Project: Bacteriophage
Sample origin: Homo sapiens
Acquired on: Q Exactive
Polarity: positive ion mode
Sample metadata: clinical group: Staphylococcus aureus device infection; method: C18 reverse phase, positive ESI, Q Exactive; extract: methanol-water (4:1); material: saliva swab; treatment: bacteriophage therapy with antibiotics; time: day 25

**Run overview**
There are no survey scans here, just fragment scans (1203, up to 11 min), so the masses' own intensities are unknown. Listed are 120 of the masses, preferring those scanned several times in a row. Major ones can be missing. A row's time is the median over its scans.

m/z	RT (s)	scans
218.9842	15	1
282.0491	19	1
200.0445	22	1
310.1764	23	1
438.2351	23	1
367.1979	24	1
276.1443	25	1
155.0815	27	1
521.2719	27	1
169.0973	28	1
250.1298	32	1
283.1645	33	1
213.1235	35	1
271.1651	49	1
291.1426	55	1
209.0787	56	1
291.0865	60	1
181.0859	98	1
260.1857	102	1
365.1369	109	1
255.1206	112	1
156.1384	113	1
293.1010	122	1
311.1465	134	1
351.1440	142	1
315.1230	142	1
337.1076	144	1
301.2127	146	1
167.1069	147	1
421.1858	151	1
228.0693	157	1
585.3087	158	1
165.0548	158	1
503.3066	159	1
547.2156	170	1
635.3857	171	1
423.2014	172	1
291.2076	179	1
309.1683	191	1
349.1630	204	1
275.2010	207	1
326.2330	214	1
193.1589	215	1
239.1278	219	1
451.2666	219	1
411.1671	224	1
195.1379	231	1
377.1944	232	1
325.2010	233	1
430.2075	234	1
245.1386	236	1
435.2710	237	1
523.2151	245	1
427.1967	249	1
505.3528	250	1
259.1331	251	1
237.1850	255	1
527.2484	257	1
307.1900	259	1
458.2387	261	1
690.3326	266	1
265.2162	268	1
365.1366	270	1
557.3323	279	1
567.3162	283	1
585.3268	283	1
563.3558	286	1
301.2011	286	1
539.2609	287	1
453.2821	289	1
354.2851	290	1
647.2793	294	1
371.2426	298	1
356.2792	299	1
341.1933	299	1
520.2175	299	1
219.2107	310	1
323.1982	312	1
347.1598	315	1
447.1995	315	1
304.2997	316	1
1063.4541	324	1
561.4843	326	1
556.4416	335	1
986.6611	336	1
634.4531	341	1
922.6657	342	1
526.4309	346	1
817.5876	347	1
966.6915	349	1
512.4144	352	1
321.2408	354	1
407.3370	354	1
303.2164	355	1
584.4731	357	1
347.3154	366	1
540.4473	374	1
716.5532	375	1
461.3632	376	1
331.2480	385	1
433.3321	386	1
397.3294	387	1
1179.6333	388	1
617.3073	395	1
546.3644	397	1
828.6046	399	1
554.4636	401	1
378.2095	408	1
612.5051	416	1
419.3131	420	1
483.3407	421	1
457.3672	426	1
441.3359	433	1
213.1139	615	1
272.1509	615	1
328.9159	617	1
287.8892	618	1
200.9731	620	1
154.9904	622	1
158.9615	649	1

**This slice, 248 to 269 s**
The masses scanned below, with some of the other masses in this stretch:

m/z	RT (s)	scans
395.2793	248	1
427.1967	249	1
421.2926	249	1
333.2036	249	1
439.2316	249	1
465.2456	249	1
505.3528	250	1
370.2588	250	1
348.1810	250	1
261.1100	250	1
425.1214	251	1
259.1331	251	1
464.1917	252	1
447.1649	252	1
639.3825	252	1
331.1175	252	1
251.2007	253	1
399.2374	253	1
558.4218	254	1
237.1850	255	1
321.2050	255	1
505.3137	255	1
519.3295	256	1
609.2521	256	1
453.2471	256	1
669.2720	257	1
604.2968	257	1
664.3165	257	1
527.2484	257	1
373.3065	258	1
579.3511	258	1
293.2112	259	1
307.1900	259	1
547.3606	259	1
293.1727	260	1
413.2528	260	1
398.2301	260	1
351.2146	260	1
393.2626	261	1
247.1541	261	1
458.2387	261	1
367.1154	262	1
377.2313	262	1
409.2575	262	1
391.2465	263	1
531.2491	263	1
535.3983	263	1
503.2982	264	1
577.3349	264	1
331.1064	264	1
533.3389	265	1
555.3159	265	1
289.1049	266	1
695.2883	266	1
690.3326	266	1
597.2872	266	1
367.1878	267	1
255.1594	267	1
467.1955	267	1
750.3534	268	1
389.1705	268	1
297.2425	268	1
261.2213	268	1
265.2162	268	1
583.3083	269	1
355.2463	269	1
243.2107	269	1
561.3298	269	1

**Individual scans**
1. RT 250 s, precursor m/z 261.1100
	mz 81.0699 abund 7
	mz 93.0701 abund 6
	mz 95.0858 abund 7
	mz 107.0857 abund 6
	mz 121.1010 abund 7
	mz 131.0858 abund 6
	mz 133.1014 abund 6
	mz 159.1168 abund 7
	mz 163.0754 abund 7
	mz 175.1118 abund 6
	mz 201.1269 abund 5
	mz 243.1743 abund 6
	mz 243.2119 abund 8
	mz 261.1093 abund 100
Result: Ion C13H18NaO4+, likely [M+Na]+ of C13H18O4; structure open.
Peak assignments:
261.1093 precursor
175.1118 C12H15O+ (loss of CH3NaO3)
163.0754 C10H11O2+ (loss of C3H7NaO2)
159.1168 C12H15+
133.1014 C10H13+
131.0858 C10H11+
121.1010 C9H13+
107.0857 C8H11+
95.0858 C7H11+
93.0701 C7H9+
81.0699 C6H9+

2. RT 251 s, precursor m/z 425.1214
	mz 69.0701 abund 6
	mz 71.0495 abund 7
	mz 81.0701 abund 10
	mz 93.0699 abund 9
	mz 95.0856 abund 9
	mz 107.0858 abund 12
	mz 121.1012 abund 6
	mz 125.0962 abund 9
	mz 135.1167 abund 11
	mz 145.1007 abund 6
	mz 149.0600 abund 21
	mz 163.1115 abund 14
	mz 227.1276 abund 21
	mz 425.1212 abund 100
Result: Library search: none. Ranked ion formulas (unconfirmed): C21H22NaO8+ 0.17. Fragments with one fitting formula: 163.1115 C11H15O+, 135.1167 C10H15+, 125.0962 C8H13O+, 121.1012 C9H13+, 107.0858 C8H11+, 95.0856 C7H11+, 93.0699 C7H9+, 81.0701 C6H9+, 71.0495 C4H7O+, 69.0701 C5H9+.

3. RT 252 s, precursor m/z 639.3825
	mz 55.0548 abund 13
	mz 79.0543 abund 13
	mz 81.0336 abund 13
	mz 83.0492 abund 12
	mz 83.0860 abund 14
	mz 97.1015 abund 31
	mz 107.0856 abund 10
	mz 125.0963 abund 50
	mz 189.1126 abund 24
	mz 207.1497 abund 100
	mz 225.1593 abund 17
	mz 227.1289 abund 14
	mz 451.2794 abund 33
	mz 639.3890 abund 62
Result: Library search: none. No confident formula. Fragments with one fitting formula: 125.0963 C8H13O+, 107.0856 C8H11+, 97.1015 C7H13+, 83.0860 C6H11+, 83.0492 C5H7O+, 81.0336 C5H5O+, 79.0543 C6H7+, 55.0548 C4H7+.

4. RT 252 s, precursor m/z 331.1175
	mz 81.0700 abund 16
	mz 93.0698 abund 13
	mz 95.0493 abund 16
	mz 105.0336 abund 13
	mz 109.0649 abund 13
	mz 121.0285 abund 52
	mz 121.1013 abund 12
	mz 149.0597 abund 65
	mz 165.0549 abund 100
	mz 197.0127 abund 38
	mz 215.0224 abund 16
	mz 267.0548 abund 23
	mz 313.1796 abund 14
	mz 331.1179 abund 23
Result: Ion formula probably C18H19O6+.
Peak assignments:
331.1179 precursor
165.0549 C9H9O3+
149.0597 C9H9O2+
121.1013 C9H13+
121.0285 C7H5O2+
109.0649 C7H9O+
105.0336 C7H5O+
95.0493 C6H7O+
93.0698 C7H9+
81.0700 C6H9+
Structure candidates for C18H18O6 [M+H]+, most likely first:
O=C(OCCOCCOC(=O)c1ccc(O)cc1)c1ccccc1 (in silico), p=0.09
O=C(OCCOCCOC(=O)c1ccccc1O)c1ccccc1 (in silico), p=0.08
something else, p=0.83

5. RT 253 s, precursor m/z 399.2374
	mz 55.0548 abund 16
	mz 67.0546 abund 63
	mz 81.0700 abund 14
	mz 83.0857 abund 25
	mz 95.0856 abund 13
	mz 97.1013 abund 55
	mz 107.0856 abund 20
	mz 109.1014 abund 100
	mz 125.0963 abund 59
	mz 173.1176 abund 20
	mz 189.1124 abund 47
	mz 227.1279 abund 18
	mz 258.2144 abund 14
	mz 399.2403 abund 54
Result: Ion C21H35O7+, likely [M+H]+ of C21H34O7; structure open.
Peak assignments:
399.2403 precursor
227.1279 C12H19O4+
189.1124 C9H17O4+
173.1176 C9H17O3+
125.0963 C8H13O+
109.1014 C8H13+
107.0856 C8H11+
97.1013 C7H13+
95.0856 C7H11+
83.0857 C6H11+
81.0700 C6H9+
67.0546 C5H7+
55.0548 C4H7+

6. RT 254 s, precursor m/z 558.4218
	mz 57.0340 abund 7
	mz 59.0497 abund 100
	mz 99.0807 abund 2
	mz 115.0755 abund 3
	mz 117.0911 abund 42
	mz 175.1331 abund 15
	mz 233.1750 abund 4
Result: Best structure, with high confidence: PPG (9), CC(O)COC(C)COC(C)COC(C)COC(C)COC(C)COC(C)COC(C)COC(C)CO (C27H56O10, [M+NH4]+). Class: Organooxygen compounds.
Peak assignments:
233.1750 C12H25O4+
175.1331 C9H19O3+
117.0911 C6H13O2+
59.0497 C3H7O+
57.0340 C3H5O+
Structure candidates for C27H56O10 [M+NH4]+, most likely first:
PPG (9), CC(O)COC(C)COC(C)COC(C)COC(C)COC(C)COC(C)COC(C)COC(C)CO, p=0.97
something else, p=0.03

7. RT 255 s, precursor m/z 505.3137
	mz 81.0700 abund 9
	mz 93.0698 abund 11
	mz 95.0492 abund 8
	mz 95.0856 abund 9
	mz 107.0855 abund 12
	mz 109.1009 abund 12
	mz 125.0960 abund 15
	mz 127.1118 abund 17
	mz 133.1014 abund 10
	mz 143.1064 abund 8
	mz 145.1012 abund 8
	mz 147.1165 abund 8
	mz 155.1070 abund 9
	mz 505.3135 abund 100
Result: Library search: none. Ranked ion formulas (unconfirmed): C27H46NaO7+ 0.34. Fragments with one fitting formula: 155.1070 C9H15O2+, 147.1165 C11H15+, 145.1012 C11H13+, 143.1064 C8H15O2+, 133.1014 C10H13+, 127.1118 C8H15O+, 125.0960 C8H13O+, 109.1009 C8H13+, 107.0855 C8H11+, 95.0856 C7H11+, 95.0492 C6H7O+, 93.0698 C7H9+, 81.0700 C6H9+.

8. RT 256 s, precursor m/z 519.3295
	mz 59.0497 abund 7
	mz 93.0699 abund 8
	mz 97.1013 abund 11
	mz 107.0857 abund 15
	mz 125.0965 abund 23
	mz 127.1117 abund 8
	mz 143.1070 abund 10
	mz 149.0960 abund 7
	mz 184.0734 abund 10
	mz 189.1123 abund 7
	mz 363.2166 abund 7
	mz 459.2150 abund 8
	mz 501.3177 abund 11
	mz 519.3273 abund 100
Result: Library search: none. Ranked ion formulas (unconfirmed): C28H48NaO7+ 0.36; C25H47N2O9+ 0.16. Fragments with one fitting formula: 149.0960 C10H13O+, 143.1070 C8H15O2+, 127.1117 C8H15O+, 125.0965 C8H13O+, 107.0857 C8H11+, 97.1013 C7H13+, 93.0699 C7H9+, 59.0497 C3H7O+.

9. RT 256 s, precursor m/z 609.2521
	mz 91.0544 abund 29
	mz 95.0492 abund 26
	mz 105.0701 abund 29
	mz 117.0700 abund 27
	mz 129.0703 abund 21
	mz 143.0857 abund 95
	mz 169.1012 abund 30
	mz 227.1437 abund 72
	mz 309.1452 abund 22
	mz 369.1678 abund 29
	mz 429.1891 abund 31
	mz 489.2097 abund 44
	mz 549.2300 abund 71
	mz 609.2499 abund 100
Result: Ion C28H42NaO13+, likely [M+Na]+ of C28H42O13; structure open.
Peak assignments:
609.2499 precursor
549.2300 C26H38NaO11+ (loss of C2H4O2)
489.2097 C24H34NaO9+
429.1891 C22H30NaO7+
369.1678 C20H26NaO5+
227.1437 C16H19O+
169.1012 C13H13+
143.0857 C11H11+
129.0703 C10H9+
117.0700 C9H9+
105.0701 C8H9+
95.0492 C6H7O+
91.0544 C7H7+

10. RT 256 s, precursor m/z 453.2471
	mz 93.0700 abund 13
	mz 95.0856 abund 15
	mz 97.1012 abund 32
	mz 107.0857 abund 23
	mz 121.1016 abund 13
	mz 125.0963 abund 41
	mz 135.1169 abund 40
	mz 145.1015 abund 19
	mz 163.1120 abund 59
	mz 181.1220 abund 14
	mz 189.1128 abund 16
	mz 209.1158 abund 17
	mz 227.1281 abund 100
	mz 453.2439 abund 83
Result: The ion at 227.1281 would be the monomer if this is a proton-bound dimer. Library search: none. Ranked ion formulas (unconfirmed): C24H37O8+ 0.18. Fragments with one fitting formula: 163.1120 C11H15O+, 145.1015 C11H13+, 135.1169 C10H15+, 125.0963 C8H13O+, 121.1016 C9H13+, 107.0857 C8H11+, 97.1012 C7H13+, 95.0856 C7H11+, 93.0700 C7H9+.

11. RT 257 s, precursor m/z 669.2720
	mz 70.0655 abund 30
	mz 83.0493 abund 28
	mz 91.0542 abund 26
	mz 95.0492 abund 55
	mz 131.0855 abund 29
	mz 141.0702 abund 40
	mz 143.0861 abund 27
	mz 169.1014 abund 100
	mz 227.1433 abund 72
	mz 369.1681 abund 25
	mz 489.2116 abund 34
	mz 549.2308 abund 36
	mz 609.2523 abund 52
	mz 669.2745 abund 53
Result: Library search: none. Ranked ion formulas (unconfirmed): C27H45N2O17+ 0.63. Assuming C27H45N2O17+: assigned product ions: 609.2523 C25H41N2O15+, 549.2308 C23H37N2O13+, 489.2116 C26H33O9+, 227.1433 C16H19O+, 169.1014 C13H13+, 143.0861 C11H11+, 141.0702 C11H9+, 131.0855 C10H11+, 95.0492 C6H7O+, 91.0542 C7H7+, 83.0493 C5H7O+, 70.0655 C4H8N+. Precursor loses C2H4O2 to 609.2523.

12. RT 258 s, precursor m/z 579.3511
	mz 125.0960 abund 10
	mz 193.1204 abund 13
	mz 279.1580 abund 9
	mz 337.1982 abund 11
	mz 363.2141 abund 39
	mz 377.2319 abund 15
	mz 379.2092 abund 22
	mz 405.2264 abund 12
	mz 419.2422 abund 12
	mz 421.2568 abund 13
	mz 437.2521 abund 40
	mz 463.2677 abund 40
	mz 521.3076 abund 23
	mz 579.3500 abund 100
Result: Elutes with scan 6, and together they fit one molecule, C27H56O10, as [M+NH4]+ there and [M+K]+ here. The ion is then C27H56KO10+.

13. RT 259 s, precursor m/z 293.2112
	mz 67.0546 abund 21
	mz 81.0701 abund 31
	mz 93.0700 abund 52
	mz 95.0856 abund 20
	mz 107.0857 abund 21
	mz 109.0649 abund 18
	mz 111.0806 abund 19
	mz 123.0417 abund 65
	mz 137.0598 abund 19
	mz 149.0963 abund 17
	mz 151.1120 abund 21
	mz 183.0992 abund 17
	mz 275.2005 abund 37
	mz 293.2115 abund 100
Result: Ion formula C18H29O3+; adduct and structure open.
Peak assignments:
293.2115 precursor
275.2005 C18H27O2+ (loss of H2O)
151.1120 C10H15O+
149.0963 C10H13O+
137.0598 C8H9O2+
111.0806 C7H11O+
109.0649 C7H9O+
107.0857 C8H11+
95.0856 C7H11+
93.0700 C7H9+
81.0701 C6H9+
67.0546 C5H7+

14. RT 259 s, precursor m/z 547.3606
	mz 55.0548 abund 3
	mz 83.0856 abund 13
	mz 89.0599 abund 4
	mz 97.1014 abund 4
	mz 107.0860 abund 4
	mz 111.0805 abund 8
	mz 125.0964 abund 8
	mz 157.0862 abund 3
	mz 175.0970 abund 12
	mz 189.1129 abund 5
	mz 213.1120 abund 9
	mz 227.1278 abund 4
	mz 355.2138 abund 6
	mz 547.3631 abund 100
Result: Ion formula probably C30H52NaO7+. This spectrum alone may not be enough to confirm it.
Peak assignments:
547.3631 precursor
227.1278 C12H19O4+
213.1120 C11H17O4+
189.1129 C9H17O4+
175.0970 C8H15O4+
157.0862 C8H13O3+
125.0964 C8H13O+
111.0805 C7H11O+
107.0860 C8H11+
97.1014 C7H13+
83.0856 C6H11+
55.0548 C4H7+

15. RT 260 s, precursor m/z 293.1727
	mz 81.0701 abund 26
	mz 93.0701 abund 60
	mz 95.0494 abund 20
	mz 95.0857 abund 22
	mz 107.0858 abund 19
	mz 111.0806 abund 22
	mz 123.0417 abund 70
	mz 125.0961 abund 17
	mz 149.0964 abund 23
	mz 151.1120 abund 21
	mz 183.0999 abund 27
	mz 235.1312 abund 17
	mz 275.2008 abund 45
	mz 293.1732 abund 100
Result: Ion formula probably C15H26NaO4+. This spectrum alone may not be enough to confirm it.
Peak assignments:
293.1732 precursor
235.1312 C12H20NaO3+ (loss of C3H6O)
183.0999 C8H16NaO3+
151.1120 C10H15O+
149.0964 C10H13O+
125.0961 C8H13O+
123.0417 C5H8NaO2+
111.0806 C7H11O+
107.0858 C8H11+
95.0857 C7H11+
95.0494 C6H7O+
93.0701 C7H9+
81.0701 C6H9+

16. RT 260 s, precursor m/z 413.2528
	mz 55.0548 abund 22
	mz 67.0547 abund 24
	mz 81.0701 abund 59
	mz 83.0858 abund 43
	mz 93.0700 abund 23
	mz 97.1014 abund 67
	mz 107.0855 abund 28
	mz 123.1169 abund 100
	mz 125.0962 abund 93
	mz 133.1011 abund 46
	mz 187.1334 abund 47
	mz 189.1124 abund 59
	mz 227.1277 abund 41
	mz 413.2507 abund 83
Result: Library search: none. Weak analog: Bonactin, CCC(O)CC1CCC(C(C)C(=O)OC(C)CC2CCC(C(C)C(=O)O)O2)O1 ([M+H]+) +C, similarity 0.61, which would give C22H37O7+. Ranked ion formulas (unconfirmed): C22H37O7+ 0.78. Assuming C22H37O7+: fragments: 227.1277 C12H19O4+, 189.1124 C9H17O4+, 187.1334 C10H19O3+, 133.1011 C10H13+, 125.0962 C8H13O+, 123.1169 C9H15+, 107.0855 C8H11+, 97.1014 C7H13+, 93.0700 C7H9+, 83.0858 C6H11+, 81.0701 C6H9+, 67.0547 C5H7+, 55.0548 C4H7+.

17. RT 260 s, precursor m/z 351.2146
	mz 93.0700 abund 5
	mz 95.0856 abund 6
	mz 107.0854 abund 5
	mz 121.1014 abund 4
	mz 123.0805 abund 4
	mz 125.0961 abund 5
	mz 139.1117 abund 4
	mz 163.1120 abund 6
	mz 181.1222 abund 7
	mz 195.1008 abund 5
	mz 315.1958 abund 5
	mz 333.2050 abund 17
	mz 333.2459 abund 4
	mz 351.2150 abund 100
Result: Ion formula probably C18H32NaO5+. This spectrum alone may not be enough to confirm it.
Peak assignments:
351.2150 precursor
333.2050 C18H30NaO4+ (loss of H2O)
195.1008 C11H15O3+
181.1222 C11H17O2+
163.1120 C11H15O+
139.1117 C9H15O+
125.0961 C8H13O+
123.0805 C8H11O+
121.1014 C9H13+
107.0854 C8H11+
95.0856 C7H11+
93.0700 C7H9+

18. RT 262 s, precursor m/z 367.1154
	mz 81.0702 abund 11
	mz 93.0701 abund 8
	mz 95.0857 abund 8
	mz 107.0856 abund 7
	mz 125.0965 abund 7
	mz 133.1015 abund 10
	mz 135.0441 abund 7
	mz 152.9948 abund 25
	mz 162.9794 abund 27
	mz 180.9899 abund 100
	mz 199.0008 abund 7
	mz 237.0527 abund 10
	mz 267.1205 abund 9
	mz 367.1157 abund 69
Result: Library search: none. Ranked ion formulas (unconfirmed): C14H24O9P+ 0.86. Assuming C14H24O9P+: peaks explained: 237.0527 C8H14O6P+, 199.0008 C4H8O7P+, 180.9899 C4H6O6P+, 162.9794 C4H4O5P+, 152.9948 C3H6O5P+, 135.0441 C8H7O2+, 133.1015 C10H13+, 125.0965 C8H13O+, 107.0856 C8H11+, 95.0857 C7H11+, 93.0701 C7H9+, 81.0702 C6H9+.

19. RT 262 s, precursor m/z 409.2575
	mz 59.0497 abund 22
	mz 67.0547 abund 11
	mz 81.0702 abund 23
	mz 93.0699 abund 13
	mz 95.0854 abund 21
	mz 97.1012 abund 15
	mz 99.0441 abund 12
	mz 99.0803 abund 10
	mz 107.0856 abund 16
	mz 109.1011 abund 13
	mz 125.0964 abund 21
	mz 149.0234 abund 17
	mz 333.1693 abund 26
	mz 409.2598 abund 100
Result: Ion formula probably C23H37O6+. This spectrum alone may not be enough to confirm it.
Peak assignments:
409.2598 precursor
149.0234 C8H5O3+
125.0964 C8H13O+
109.1011 C8H13+
107.0856 C8H11+
99.0803 C6H11O+
99.0441 C5H7O2+
97.1012 C7H13+
95.0854 C7H11+
93.0699 C7H9+
81.0702 C6H9+
67.0547 C5H7+
59.0497 C3H7O+

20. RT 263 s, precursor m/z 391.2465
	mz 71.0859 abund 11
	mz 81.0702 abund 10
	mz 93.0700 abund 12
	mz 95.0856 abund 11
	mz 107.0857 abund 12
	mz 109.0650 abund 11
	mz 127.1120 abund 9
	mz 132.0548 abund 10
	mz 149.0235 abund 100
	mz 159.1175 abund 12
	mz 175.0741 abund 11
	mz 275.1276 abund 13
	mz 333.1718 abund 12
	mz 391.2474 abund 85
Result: Ion formula probably C23H35O5+. A better scan would help confirm this.
Peak assignments:
391.2474 precursor
275.1276 C16H19O4+
159.1175 C12H15+
149.0235 C8H5O3+
127.1120 C8H15O+
109.0650 C7H9O+
107.0857 C8H11+
95.0856 C7H11+
93.0700 C7H9+
81.0702 C6H9+
71.0859 C5H11+

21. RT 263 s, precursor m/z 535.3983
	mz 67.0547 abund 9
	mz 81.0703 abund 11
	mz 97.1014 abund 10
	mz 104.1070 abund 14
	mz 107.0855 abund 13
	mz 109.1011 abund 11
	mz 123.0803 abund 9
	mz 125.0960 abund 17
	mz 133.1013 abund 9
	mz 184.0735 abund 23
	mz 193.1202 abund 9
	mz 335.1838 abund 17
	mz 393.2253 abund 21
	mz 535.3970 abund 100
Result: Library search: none. No confident formula. Fragments with one fitting formula: 133.1013 C10H13+, 125.0960 C8H13O+, 123.0803 C8H11O+, 109.1011 C8H13+, 107.0855 C8H11+, 104.1070 C5H14NO+, 97.1014 C7H13+, 81.0703 C6H9+, 67.0547 C5H7+. Often a marker: 104.1070 (choline); isomers are possible.

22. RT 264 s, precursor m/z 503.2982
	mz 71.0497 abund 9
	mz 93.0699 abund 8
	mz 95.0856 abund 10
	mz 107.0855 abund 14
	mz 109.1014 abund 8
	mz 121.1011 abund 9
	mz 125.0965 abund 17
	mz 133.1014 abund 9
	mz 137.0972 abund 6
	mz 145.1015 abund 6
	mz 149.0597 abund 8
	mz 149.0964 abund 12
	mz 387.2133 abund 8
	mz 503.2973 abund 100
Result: Ion formula probably C27H44NaO7+. A better scan would help confirm this.
Peak assignments:
503.2973 precursor
387.2133 C21H32NaO5+
149.0964 C10H13O+
149.0597 C9H9O2+
145.1015 C11H13+
133.1014 C10H13+
125.0965 C8H13O+
121.1011 C9H13+
109.1014 C8H13+
107.0855 C8H11+
95.0856 C7H11+
93.0699 C7H9+
71.0497 C4H7O+

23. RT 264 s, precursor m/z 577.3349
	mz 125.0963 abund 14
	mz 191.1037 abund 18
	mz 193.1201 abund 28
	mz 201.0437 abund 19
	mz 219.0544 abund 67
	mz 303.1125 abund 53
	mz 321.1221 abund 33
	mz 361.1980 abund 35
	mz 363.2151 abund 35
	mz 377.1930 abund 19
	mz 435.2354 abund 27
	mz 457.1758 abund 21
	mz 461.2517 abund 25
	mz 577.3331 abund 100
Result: Ion C30H50NaO9+, likely [M+Na]+ of C30H50O9; structure open. A better scan would help confirm this.
Peak assignments:
577.3331 precursor
461.2517 C24H38NaO7+
435.2354 C22H36NaO7+
377.1930 C19H30NaO6+
363.2151 C19H32NaO5+
361.1980 C19H30NaO5+
193.1201 C10H18NaO2+
191.1037 C10H16NaO2+
125.0963 C8H13O+

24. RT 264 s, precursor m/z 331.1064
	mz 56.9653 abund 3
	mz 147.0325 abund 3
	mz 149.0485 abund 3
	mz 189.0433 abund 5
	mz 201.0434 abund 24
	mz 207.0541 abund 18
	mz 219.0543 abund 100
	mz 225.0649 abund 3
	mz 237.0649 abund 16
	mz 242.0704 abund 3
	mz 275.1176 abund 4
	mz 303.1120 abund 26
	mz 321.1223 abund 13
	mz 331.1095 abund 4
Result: Reads as metal adduct ion.

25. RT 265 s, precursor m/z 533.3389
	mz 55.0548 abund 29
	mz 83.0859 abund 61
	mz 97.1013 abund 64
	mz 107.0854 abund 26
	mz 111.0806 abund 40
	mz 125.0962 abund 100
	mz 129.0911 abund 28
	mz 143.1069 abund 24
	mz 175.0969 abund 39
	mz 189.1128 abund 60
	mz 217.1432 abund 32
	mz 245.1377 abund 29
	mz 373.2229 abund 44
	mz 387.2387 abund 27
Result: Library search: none. No confident formula. Fragments with one fitting formula: 143.1069 C8H15O2+, 129.0911 C7H13O2+, 125.0962 C8H13O+, 111.0806 C7H11O+, 107.0854 C8H11+, 97.1013 C7H13+, 83.0859 C6H11+, 55.0548 C4H7+.

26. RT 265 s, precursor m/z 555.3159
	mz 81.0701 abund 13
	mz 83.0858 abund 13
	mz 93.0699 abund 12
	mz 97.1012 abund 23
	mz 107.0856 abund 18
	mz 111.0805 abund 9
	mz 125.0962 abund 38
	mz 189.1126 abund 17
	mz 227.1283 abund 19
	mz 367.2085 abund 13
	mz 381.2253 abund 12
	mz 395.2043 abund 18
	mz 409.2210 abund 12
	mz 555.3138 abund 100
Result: Ion formula probably C27H48NaO10+.
Peak assignments:
555.3138 precursor
409.2210 C20H34NaO7+
395.2043 C19H32NaO7+
381.2253 C19H34NaO6+
367.2085 C18H32NaO6+
227.1283 C12H19O4+
189.1126 C9H17O4+
125.0962 C8H13O+
111.0805 C7H11O+
107.0856 C8H11+
97.1012 C7H13+
93.0699 C7H9+
83.0858 C6H11+
81.0701 C6H9+

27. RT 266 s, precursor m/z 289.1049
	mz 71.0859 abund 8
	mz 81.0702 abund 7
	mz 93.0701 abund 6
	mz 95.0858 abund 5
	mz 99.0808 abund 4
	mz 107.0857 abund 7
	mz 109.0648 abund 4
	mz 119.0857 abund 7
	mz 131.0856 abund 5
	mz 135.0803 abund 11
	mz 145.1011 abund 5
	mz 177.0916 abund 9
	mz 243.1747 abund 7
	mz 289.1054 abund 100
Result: Ion C14H18NaO5+, likely [M+Na]+ of C14H18O5; structure open.
Peak assignments:
289.1054 precursor
177.0916 C11H13O2+
145.1011 C11H13+
135.0803 C9H11O+
131.0856 C10H11+
119.0857 C9H11+
109.0648 C7H9O+
107.0857 C8H11+
99.0808 C6H11O+
95.0858 C7H11+
93.0701 C7H9+
81.0702 C6H9+
71.0859 C5H11+

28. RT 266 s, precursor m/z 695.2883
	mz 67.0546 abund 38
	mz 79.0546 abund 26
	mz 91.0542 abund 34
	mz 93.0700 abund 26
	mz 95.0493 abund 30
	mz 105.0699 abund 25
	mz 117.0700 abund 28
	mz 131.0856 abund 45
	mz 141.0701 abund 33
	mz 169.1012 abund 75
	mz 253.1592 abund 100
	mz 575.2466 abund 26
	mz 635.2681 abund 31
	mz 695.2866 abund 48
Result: Ion C32H48NaO15+, likely [M+Na]+ of C32H48O15; structure open. Another ion of the same compound would help confirm this.
Peak assignments:
695.2866 precursor
635.2681 C30H44NaO13+ (loss of C2H4O2)
575.2466 C28H40NaO11+
253.1592 C18H21O+
169.1012 C13H13+
141.0701 C11H9+
131.0856 C10H11+
117.0700 C9H9+
105.0699 C8H9+
95.0493 C6H7O+
93.0700 C7H9+
91.0542 C7H7+
79.0546 C6H7+
67.0546 C5H7+

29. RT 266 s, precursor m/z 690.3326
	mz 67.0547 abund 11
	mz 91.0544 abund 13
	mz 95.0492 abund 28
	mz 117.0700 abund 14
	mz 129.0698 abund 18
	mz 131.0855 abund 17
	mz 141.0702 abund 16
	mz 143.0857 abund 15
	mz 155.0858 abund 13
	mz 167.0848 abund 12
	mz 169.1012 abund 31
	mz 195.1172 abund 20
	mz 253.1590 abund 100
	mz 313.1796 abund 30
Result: Elutes with scan 28, and together they fit one molecule, C32H48O15, as [M+Na]+ there and [M+NH4]+ here. That would make the ion C32H52NO15+.
Peak assignments:
313.1796 C20H25O3+
253.1590 C18H21O+
195.1172 C15H15+
169.1012 C13H13+
167.0848 C13H11+
155.0858 C12H11+
143.0857 C11H11+
141.0702 C11H9+
131.0855 C10H11+
129.0698 C10H9+
117.0700 C9H9+
95.0492 C6H7O+
91.0544 C7H7+
67.0547 C5H7+

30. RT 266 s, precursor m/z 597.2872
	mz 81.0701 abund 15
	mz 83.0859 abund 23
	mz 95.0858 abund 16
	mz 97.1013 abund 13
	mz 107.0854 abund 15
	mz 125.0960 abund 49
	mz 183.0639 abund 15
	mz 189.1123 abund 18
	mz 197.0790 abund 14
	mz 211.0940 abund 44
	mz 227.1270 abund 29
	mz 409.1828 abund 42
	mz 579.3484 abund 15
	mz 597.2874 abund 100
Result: Ion formula probably C28H46NaO12+.
Peak assignments:
597.2874 precursor
409.1828 C19H30NaO8+
211.0940 C9H16NaO4+
197.0790 C8H14NaO4+
189.1123 C9H17O4+
183.0639 C7H12NaO4+
125.0960 C8H13O+
107.0854 C8H11+
97.1013 C7H13+
95.0858 C7H11+
83.0859 C6H11+
81.0701 C6H9+

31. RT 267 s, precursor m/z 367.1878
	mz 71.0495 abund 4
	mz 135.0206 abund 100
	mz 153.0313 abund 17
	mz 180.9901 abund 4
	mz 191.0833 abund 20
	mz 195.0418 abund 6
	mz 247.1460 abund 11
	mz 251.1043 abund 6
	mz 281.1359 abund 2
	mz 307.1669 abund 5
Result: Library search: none. Ranked ion formulas (unconfirmed): C16H32O7P+ 0.64; C21H28NaO4+ 0.19. The first would be C16H31O7P as [M+H]+. Assuming C16H32O7P+: fragment formulas: 307.1669 C14H28O5P+, 251.1043 C10H20O5P+, 247.1460 C12H24O3P+, 195.0418 C6H12O5P+, 191.0833 C8H16O3P+, 153.0313 C4H10O4P+, 135.0206 C4H8O3P+.

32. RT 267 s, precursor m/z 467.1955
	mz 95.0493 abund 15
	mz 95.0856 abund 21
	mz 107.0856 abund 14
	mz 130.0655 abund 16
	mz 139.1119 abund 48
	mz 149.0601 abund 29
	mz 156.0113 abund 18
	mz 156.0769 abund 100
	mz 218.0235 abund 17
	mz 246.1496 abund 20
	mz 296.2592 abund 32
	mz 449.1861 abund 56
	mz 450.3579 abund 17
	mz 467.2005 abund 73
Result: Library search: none. Ranked ion formulas (unconfirmed): C21H31N4O6S+ 0.47; C24H28ClN6O2+ 0.30. Precursor loses H2O to 449.1861. Fragments with one fitting formula: 156.0769 C6H10N3O2+, 139.1119 C9H15O+, 130.0655 C9H8N+, 107.0856 C8H11+, 95.0856 C7H11+, 95.0493 C6H7O+. Often a marker: 130.0655 (indole methylene); isomers are possible.

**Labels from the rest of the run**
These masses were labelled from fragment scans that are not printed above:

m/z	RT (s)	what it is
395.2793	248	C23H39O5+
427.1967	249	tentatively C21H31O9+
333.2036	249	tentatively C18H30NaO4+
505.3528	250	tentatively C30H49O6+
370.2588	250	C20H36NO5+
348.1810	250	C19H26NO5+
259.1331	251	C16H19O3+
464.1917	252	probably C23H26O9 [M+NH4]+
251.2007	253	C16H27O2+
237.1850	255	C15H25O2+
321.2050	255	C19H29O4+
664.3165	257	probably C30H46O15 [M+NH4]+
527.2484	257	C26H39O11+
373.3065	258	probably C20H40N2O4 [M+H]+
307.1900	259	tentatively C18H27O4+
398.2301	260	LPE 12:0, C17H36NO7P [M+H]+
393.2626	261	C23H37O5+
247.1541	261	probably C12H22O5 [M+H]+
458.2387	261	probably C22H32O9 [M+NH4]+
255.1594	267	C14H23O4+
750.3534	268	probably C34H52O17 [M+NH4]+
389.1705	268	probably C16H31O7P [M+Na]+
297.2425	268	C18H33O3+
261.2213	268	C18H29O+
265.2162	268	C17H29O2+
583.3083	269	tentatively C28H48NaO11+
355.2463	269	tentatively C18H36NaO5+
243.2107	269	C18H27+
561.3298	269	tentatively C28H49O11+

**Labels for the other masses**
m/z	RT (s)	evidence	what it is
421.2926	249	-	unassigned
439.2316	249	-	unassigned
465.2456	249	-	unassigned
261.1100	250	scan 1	probably C13H18O4 [M+Na]+
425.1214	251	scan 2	unassigned
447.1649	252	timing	probably [M+H]+ of the molecule that gives 464.1917 (C23H26O9)
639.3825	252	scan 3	unassigned
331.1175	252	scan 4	tentatively C18H19O6+
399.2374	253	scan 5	probably C21H34O7 [M+H]+
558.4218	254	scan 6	PPG (9), C27H56O10 [M+NH4]+, usually a lab contaminant
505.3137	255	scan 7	unassigned
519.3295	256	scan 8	unassigned
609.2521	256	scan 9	probably C28H42O13 [M+Na]+
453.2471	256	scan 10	unassigned
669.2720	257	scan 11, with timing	probably [M+Na]+ of the molecule that gives 664.3165 (C30H46O15)
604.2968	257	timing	probably [M+NH4]+ of the molecule that gives 609.2521 (C28H42O13)
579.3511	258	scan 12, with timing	probably [M+K]+ of the molecule that gives 558.4218 (PPG (9)), usually a lab contaminant
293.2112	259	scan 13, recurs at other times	C18H29O3+ (perhaps background, or a peak's tail)
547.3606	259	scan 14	tentatively C30H52NaO7+
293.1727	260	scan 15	tentatively C15H26NaO4+
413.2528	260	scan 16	unassigned
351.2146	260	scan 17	tentatively C18H32NaO5+
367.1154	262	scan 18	unassigned
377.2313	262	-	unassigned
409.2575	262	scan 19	tentatively C23H37O6+
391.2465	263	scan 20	tentatively C23H35O5+
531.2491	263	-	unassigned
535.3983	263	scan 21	unassigned
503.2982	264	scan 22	tentatively C27H44NaO7+
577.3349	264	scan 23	probably C30H50O9 [M+Na]+
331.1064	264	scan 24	probably a metal adduct ion
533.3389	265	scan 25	unassigned
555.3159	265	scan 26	tentatively C27H48NaO10+
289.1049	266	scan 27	probably C14H18O5 [M+Na]+
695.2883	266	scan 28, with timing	probably [M+Na]+ of the molecule that gives 690.3326 (C32H48O15)
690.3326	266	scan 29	probably C32H48O15 [M+NH4]+
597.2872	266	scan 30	tentatively C28H46NaO12+
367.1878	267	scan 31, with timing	probably [M+H]+ of the molecule that gives 389.1705 (C16H31O7P)
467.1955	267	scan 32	unassigned

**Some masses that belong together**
- At 252 s, 2 masses probably come from one molecule, C23H26O9: 464.1917 [M+NH4]+ and 447.1649 [M+H]+.
- At 254 s, 2 masses probably come from one molecule, PPG (9) (C27H56O10), usually a lab contaminant: 558.4218 [M+NH4]+ and 579.3511 [M+K]+.
- At 256 s, 2 masses probably come from one molecule, C28H42O13: 609.2521 [M+Na]+ and 604.2968 [M+NH4]+.
- At 257 s, 2 masses probably come from one molecule, C30H46O15: 664.3165 [M+NH4]+ and 669.2720 [M+Na]+.
- At 266 s, 2 masses probably come from one molecule, C32H48O15: 690.3326 [M+NH4]+ and 695.2883 [M+Na]+.
- At 268 s, 2 masses probably come from one molecule, C16H31O7P: 389.1705 [M+Na]+ and 367.1878 [M+H]+.